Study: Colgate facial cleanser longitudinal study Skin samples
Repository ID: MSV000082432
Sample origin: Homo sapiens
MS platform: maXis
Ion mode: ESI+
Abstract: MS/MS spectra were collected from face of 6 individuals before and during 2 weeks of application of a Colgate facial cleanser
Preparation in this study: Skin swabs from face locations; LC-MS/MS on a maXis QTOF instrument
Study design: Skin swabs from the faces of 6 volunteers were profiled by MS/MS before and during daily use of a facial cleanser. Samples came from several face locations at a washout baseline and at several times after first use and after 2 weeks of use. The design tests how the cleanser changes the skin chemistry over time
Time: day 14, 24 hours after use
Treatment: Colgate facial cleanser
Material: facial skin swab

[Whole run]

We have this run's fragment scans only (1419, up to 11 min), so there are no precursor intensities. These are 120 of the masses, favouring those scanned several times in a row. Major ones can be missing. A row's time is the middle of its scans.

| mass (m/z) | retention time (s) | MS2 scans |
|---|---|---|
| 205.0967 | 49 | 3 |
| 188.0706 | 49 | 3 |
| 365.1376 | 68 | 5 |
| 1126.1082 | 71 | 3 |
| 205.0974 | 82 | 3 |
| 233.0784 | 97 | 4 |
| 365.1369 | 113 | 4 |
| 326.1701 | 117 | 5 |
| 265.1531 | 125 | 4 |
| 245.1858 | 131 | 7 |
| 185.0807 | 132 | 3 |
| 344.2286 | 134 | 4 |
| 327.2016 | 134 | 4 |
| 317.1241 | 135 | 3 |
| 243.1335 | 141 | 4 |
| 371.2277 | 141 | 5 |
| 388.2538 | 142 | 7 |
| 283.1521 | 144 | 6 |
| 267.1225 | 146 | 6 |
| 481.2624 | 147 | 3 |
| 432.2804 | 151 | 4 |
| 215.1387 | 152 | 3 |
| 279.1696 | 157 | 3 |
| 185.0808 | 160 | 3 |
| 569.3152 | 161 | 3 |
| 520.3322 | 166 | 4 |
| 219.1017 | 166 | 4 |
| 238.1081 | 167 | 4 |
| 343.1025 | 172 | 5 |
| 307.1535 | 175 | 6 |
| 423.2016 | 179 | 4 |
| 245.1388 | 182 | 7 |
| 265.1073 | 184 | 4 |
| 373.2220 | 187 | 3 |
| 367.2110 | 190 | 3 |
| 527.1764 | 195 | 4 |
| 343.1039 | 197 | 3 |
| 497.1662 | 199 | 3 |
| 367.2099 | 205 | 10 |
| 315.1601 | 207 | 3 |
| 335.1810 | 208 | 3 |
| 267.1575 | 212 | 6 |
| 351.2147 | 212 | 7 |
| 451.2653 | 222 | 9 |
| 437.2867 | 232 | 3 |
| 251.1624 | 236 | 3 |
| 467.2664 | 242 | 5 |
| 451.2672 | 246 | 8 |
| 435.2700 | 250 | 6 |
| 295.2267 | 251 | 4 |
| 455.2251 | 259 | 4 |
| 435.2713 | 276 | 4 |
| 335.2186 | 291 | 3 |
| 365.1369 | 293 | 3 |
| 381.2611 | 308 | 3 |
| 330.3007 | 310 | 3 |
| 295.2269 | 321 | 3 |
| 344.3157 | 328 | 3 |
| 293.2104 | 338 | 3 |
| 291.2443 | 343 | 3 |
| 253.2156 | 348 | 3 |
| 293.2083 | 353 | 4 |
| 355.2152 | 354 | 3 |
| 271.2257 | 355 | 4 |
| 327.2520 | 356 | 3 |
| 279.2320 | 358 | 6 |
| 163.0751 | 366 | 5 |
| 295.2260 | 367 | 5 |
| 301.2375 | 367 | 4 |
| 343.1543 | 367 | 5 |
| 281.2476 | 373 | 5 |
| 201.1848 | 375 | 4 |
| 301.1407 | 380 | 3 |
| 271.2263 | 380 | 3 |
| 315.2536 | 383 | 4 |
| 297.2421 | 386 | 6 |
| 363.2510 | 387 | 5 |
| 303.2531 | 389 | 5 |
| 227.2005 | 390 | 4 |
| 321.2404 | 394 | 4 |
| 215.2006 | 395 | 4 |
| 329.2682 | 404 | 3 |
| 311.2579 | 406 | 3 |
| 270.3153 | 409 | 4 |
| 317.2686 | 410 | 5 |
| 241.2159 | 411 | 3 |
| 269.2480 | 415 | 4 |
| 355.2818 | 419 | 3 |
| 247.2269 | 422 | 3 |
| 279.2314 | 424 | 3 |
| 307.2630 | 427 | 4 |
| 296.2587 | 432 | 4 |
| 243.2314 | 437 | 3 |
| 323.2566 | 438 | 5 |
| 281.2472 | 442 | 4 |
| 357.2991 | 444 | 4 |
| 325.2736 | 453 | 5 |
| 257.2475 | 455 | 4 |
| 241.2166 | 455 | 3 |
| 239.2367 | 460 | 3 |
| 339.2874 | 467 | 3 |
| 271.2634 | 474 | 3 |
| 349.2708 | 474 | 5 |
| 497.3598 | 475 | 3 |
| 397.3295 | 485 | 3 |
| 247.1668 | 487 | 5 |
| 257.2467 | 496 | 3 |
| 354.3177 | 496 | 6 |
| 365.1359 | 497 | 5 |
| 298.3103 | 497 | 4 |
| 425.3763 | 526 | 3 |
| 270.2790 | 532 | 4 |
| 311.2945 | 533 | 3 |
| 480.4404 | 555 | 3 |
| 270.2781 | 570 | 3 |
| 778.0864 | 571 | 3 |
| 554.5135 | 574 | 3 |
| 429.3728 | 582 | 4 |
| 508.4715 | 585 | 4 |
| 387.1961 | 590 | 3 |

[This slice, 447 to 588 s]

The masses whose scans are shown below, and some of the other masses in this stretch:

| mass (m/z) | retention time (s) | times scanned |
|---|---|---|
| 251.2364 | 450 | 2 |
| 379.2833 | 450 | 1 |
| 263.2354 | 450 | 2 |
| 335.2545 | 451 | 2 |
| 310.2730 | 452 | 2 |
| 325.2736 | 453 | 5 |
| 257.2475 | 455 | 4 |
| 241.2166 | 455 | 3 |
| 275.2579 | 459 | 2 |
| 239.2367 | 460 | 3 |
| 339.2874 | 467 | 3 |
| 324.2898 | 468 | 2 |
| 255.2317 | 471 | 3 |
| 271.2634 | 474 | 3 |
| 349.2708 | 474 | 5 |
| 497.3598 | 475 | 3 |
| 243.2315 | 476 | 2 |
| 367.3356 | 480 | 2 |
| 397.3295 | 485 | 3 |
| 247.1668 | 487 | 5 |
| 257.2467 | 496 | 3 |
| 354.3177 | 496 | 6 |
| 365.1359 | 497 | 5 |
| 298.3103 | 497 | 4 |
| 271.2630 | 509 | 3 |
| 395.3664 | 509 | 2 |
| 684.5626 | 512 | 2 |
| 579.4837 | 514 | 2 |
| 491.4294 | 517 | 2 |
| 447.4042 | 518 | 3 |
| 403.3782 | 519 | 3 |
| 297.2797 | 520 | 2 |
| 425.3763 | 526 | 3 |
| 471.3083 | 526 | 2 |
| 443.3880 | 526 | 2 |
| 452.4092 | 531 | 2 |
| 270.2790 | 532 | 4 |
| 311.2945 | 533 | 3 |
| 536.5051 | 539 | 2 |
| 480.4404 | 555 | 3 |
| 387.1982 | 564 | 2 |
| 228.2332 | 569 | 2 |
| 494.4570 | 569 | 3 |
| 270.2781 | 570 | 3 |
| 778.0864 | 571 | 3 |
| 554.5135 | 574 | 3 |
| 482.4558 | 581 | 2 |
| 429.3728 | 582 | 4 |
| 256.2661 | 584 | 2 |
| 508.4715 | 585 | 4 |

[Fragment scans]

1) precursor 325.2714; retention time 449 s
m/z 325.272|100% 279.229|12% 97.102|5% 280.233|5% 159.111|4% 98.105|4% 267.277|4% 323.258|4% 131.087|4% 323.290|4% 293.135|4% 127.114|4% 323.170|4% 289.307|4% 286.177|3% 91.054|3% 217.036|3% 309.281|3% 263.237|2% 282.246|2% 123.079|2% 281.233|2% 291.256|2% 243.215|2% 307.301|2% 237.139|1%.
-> Tentative composition C20H37O3+. A better scan would help confirm this.

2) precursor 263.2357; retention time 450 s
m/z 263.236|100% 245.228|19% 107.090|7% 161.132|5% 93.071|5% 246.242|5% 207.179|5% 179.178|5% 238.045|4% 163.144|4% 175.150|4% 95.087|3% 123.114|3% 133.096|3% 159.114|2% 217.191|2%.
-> The ion is C18H31O+.

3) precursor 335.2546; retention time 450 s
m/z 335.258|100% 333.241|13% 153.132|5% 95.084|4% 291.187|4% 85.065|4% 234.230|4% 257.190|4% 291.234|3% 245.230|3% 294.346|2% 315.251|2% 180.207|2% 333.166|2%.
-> Tentative composition C21H35O3+. A better scan would help confirm this.

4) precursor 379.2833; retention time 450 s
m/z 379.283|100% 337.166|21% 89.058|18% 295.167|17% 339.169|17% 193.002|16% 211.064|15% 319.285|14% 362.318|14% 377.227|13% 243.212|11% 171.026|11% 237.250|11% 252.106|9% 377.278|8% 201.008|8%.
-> The ion is C21H40NaO4+. Another ion of the same compound would help confirm this.

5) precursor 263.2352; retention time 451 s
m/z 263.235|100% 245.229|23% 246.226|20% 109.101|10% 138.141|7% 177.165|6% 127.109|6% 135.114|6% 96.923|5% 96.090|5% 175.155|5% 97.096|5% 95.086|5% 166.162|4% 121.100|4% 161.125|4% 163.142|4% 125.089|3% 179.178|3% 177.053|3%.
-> Tentative composition C18H31O+.

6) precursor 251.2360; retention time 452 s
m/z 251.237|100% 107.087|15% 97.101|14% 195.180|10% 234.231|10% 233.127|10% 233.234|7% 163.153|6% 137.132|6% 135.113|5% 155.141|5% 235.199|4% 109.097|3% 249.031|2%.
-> C17H31O+; most likely C17H30O as [M+H]+. No structure assigned.

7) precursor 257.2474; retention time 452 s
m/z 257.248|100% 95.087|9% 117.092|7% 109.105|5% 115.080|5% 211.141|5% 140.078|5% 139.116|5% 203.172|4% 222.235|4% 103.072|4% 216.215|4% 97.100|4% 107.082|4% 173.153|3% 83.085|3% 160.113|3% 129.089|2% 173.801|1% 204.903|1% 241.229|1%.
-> C16H33O2+; most likely C16H32O2 as [M+H]+. No structure assigned.

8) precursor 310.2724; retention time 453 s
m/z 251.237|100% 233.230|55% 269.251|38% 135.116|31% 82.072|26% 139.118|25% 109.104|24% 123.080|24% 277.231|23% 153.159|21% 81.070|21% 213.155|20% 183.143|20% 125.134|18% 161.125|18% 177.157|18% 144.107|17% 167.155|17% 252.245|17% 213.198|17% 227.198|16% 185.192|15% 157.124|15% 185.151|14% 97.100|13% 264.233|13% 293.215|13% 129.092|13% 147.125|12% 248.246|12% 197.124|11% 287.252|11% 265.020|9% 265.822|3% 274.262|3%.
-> Tentative composition C19H36NO2+. Some main peaks are unassigned, so the spectrum may be mixed.

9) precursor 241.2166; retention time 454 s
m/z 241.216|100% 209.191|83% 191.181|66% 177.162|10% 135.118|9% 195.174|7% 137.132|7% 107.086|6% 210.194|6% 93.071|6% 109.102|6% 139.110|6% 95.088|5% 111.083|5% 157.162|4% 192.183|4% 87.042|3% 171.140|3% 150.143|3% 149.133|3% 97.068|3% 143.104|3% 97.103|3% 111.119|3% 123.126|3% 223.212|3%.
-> Tentative composition C15H29O2+. A better scan would help confirm this.

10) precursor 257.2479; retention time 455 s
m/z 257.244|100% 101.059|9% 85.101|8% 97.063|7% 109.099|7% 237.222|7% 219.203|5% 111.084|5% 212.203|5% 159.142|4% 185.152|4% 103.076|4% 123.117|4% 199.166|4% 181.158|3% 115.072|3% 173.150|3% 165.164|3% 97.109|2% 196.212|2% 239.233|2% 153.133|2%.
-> Fragments with one fitting formula: 85.101 C6H13+. No formula scored well. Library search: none.

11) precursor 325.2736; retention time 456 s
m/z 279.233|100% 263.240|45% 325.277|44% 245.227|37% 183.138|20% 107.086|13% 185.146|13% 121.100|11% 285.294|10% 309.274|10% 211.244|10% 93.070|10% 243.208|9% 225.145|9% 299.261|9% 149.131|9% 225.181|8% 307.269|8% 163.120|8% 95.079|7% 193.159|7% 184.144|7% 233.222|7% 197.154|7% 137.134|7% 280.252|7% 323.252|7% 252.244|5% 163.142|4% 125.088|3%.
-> Tentative composition C20H37O3+. Confidence 0.84.
Peak formulas, by exact mass:
325.277: C20H37O3+ precursor
279.233: C18H31O2+ (loss of C2H6O)
245.227: C18H29+
197.154: C12H21O2+
193.159: C13H21O+
183.138: C11H19O2+
121.100: C9H13+
107.086: C8H11+
93.070: C7H9+

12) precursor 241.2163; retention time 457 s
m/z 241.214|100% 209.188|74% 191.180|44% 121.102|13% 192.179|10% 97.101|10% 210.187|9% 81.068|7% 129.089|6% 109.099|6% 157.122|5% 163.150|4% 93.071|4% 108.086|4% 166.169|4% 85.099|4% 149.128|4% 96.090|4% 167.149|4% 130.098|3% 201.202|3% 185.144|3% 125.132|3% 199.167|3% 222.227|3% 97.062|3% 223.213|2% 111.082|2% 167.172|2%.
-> Tentative composition C15H29O2+. A better scan would help confirm this.

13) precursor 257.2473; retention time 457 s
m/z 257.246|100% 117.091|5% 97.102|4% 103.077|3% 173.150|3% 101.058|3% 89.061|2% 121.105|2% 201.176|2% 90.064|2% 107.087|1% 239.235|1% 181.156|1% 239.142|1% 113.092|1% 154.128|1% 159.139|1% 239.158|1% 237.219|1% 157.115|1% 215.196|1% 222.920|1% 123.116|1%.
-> C16H33O2+; most likely C16H32O2 as [M+H]+. No structure assigned.

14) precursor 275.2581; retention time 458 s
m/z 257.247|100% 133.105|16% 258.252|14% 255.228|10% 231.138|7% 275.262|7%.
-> Tentative composition C16H35O3+. Confidence 0.57.
Peak formulas, by exact mass:
257.247: C16H33O2+ (loss of H2O)

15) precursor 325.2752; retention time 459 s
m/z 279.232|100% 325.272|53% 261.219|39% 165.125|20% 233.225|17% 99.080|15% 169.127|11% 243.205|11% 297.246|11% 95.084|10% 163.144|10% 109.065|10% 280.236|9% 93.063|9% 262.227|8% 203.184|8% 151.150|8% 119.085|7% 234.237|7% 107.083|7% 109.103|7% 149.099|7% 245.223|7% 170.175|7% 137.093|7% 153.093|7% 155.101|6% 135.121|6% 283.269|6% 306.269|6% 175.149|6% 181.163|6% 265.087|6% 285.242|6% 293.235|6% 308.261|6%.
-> Tentative composition C20H37O3+. Confidence 0.60.
Peak formulas, by exact mass:
325.272: C20H37O3+ precursor
285.242: C17H33O3+ (loss of C3H4)
279.232: C18H31O2+ (loss of C2H6O)
261.219: C18H29O+
233.225: C17H29+ (loss of C3H8O3)
175.149: C13H19+
119.085: C9H11+
109.065: C7H9O+
99.080: C6H11O+

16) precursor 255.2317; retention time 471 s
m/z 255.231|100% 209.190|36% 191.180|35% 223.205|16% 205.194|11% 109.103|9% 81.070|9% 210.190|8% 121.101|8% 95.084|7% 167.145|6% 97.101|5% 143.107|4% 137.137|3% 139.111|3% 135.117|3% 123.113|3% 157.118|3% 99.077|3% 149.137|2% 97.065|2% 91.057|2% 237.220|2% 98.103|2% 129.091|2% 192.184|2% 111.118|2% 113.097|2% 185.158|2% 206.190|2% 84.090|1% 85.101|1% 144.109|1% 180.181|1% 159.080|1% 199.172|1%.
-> The ion is C16H31O2+. Confidence 1.00.
Peak formulas, by exact mass:
255.231: C16H31O2+ precursor
237.220: C16H29O+ (loss of H2O)
223.205: C15H27O+ (loss of CH4O)
209.190: C14H25O+ (loss of C2H6O)
205.194: C15H25+
191.180: C14H23+
143.107: C8H15O2+
139.111: C9H15O+
135.117: C10H15+
129.091: C7H13O2+
121.101: C9H13+
111.118: C8H15+
97.101: C7H13+
97.065: C6H9O+
85.101: C6H13+
81.070: C6H9+

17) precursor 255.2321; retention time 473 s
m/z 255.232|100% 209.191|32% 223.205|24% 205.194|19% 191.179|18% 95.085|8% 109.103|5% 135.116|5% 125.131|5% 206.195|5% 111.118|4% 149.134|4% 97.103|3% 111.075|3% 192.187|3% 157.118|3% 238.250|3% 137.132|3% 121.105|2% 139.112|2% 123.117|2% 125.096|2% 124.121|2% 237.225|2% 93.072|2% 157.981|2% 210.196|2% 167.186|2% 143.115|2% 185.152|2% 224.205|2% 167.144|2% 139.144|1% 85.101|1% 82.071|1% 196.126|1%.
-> The ion is C16H31O2+. Confidence 1.00.
Peak formulas, by exact mass:
255.232: C16H31O2+ precursor
223.205: C15H27O+ (loss of CH4O)
209.191: C14H25O+ (loss of C2H6O)
205.194: C15H25+
191.179: C14H23+
185.152: C11H21O2+ (loss of C5H10)
167.144: C11H19O+ (loss of C5H12O)
139.112: C9H15O+
137.132: C10H17+
135.116: C10H15+
125.131: C9H17+
125.096: C8H13O+
123.117: C9H15+
111.118: C8H15+
95.085: C7H11+
85.101: C6H13+

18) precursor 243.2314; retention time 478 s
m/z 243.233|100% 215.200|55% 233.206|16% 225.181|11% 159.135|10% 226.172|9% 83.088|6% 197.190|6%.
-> C15H31O2+; most likely C15H30O2 as [M+H]+. No structure assigned. Confidence 0.91. Likely class: Fatty Acyls.
Peak formulas, by exact mass:
243.233: C15H31O2+ precursor
215.200: C13H27O2+ (loss of C2H4)
197.190: C13H25O+ (loss of C2H6O)

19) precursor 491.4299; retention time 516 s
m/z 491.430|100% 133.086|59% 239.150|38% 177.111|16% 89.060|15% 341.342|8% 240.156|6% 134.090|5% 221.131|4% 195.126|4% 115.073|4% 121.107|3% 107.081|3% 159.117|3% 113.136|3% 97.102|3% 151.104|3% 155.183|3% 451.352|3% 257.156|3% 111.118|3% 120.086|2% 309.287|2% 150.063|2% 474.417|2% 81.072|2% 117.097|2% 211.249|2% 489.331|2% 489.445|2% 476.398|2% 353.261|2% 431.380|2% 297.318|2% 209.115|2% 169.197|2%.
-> C28H59O6+; most likely C28H58O6 as [M+H]+. No structure assigned. Confidence 0.92.
Structure candidates for C28H58O6 [M+H]+, most likely first:
2-[2-[2-[2-(2-octadecoxyethoxy)ethoxy]ethoxy]ethoxy]ethanol, CCCCCCCCCCCCCCCCCCOCCOCCOCCOCCOCCO (0.46)
something else (0.54)
Peak formulas, by exact mass:
491.430: C28H59O6+ precursor
341.342: C22H45O2+
239.150: C10H23O6+
159.117: C12H15+
97.102: C7H13+

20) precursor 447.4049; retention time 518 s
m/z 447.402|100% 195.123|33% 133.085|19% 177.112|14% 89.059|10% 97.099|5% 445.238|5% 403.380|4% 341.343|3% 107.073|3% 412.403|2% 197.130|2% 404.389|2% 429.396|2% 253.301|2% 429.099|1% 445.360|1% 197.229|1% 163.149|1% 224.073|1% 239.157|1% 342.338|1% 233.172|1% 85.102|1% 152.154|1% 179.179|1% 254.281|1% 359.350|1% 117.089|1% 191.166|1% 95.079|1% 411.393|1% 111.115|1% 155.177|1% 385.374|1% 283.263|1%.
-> C26H55O5+; most likely C26H54O5 as [M+H]+. No structure assigned. Confidence 0.90.
Structure candidates for C26H54O5 [M+H]+, most likely first:
2-[2-[2-(2-octadecoxyethoxy)ethoxy]ethoxy]ethanol, CCCCCCCCCCCCCCCCCCOCCOCCOCCOCCO (0.49)
something else (0.51)
Peak formulas, by exact mass:
447.402: C26H55O5+ precursor
429.396: C26H53O4+ (loss of H2O)
403.380: C24H51O4+ (loss of C2H4O)
341.343: C22H45O2+
195.123: C8H19O5+
85.102: C6H13+

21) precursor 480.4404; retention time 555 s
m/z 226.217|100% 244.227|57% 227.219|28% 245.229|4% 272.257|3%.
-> The ion is C30H58NO3+. Confidence 0.98.
Peak formulas, by exact mass:
244.227: C14H30NO2+
226.217: C14H28NO+

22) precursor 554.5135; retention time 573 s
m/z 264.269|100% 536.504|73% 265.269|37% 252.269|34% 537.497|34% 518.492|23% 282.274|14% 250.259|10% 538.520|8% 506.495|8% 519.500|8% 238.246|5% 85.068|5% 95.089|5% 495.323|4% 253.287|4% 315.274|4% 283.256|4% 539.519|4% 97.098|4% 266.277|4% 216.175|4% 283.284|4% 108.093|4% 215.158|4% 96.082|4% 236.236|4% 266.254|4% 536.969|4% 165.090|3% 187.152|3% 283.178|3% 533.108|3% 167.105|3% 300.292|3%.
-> C34H68NO4+; most likely C34H67NO4 as [M+H]+. No structure assigned. Confidence 0.94. Likely class: Organooxygen compounds.
Peak formulas, by exact mass:
536.504: C34H66NO3+ (loss of H2O)
518.492: C34H64NO2+ (loss of 2 H2O)
506.495: C33H64NO2+ (loss of CH4O2)
264.269: C18H34N+
253.287: C18H37+
252.269: C17H34N+

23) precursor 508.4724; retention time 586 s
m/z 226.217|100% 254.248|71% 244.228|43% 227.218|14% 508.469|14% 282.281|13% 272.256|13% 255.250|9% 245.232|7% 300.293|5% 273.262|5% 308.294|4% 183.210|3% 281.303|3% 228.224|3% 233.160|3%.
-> [M+H]+ of Cer 32:2;O2, C32H61NO3. Confidence 0.90.
Peak formulas, by exact mass:
508.469: C32H62NO3+ precursor
272.256: C16H34NO2+
254.248: C16H32NO+
244.228: C14H30NO2+
226.217: C14H28NO+

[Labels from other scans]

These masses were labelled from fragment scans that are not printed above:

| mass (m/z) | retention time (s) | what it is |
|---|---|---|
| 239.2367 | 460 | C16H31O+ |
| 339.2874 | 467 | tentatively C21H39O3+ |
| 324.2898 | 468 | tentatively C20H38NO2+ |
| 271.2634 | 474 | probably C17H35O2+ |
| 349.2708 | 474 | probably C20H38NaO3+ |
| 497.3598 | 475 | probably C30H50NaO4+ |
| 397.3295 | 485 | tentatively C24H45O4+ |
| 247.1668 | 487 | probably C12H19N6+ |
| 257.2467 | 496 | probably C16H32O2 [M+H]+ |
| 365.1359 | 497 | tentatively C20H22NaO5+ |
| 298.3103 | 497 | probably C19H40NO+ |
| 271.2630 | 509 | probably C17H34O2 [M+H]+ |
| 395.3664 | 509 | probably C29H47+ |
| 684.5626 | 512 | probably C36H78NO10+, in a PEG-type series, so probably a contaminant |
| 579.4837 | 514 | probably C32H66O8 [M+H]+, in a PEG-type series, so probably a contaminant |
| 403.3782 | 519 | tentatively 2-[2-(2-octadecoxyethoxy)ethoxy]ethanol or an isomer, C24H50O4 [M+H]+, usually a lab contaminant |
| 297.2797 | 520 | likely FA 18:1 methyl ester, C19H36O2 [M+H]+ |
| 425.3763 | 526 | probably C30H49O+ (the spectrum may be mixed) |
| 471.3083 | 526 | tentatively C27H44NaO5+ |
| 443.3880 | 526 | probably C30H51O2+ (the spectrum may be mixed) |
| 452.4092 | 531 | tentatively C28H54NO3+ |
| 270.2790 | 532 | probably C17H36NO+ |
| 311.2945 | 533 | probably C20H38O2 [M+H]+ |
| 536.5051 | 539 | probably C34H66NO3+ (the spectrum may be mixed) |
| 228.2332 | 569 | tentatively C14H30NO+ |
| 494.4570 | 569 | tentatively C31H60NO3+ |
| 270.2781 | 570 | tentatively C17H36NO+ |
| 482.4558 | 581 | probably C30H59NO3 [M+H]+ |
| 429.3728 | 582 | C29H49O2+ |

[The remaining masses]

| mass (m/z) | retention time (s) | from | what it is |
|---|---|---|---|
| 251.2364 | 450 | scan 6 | probably C17H30O [M+H]+ |
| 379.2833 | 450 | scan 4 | probably C21H40NaO4+ |
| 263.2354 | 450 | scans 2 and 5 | probably C18H31O+ |
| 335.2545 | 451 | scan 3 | tentatively C21H35O3+ |
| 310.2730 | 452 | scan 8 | tentatively C19H36NO2+ (the spectrum may be mixed) |
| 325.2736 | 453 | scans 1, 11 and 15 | tentatively C20H37O3+ |
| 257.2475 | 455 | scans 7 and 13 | probably C16H32O2 [M+H]+ |
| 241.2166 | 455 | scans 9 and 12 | tentatively C15H29O2+ |
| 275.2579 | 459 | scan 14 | tentatively C16H35O3+ |
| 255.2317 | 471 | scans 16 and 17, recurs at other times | C16H31O2+ (perhaps background, or a peak's tail) |
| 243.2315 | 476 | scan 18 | probably C15H30O2 [M+H]+ |
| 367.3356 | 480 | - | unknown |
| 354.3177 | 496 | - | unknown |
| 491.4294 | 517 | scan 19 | probably C28H58O6 [M+H]+, in a PEG-type series, so probably a contaminant |
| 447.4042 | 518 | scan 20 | probably C26H54O5 [M+H]+, in a PEG-type series, so probably a contaminant |
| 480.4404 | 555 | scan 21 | C30H58NO3+ |
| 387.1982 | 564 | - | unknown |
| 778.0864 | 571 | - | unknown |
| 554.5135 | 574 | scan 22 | probably C34H67NO4 [M+H]+ |
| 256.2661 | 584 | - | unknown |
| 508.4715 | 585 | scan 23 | Cer 32:2;O2, C32H61NO3 [M+H]+ |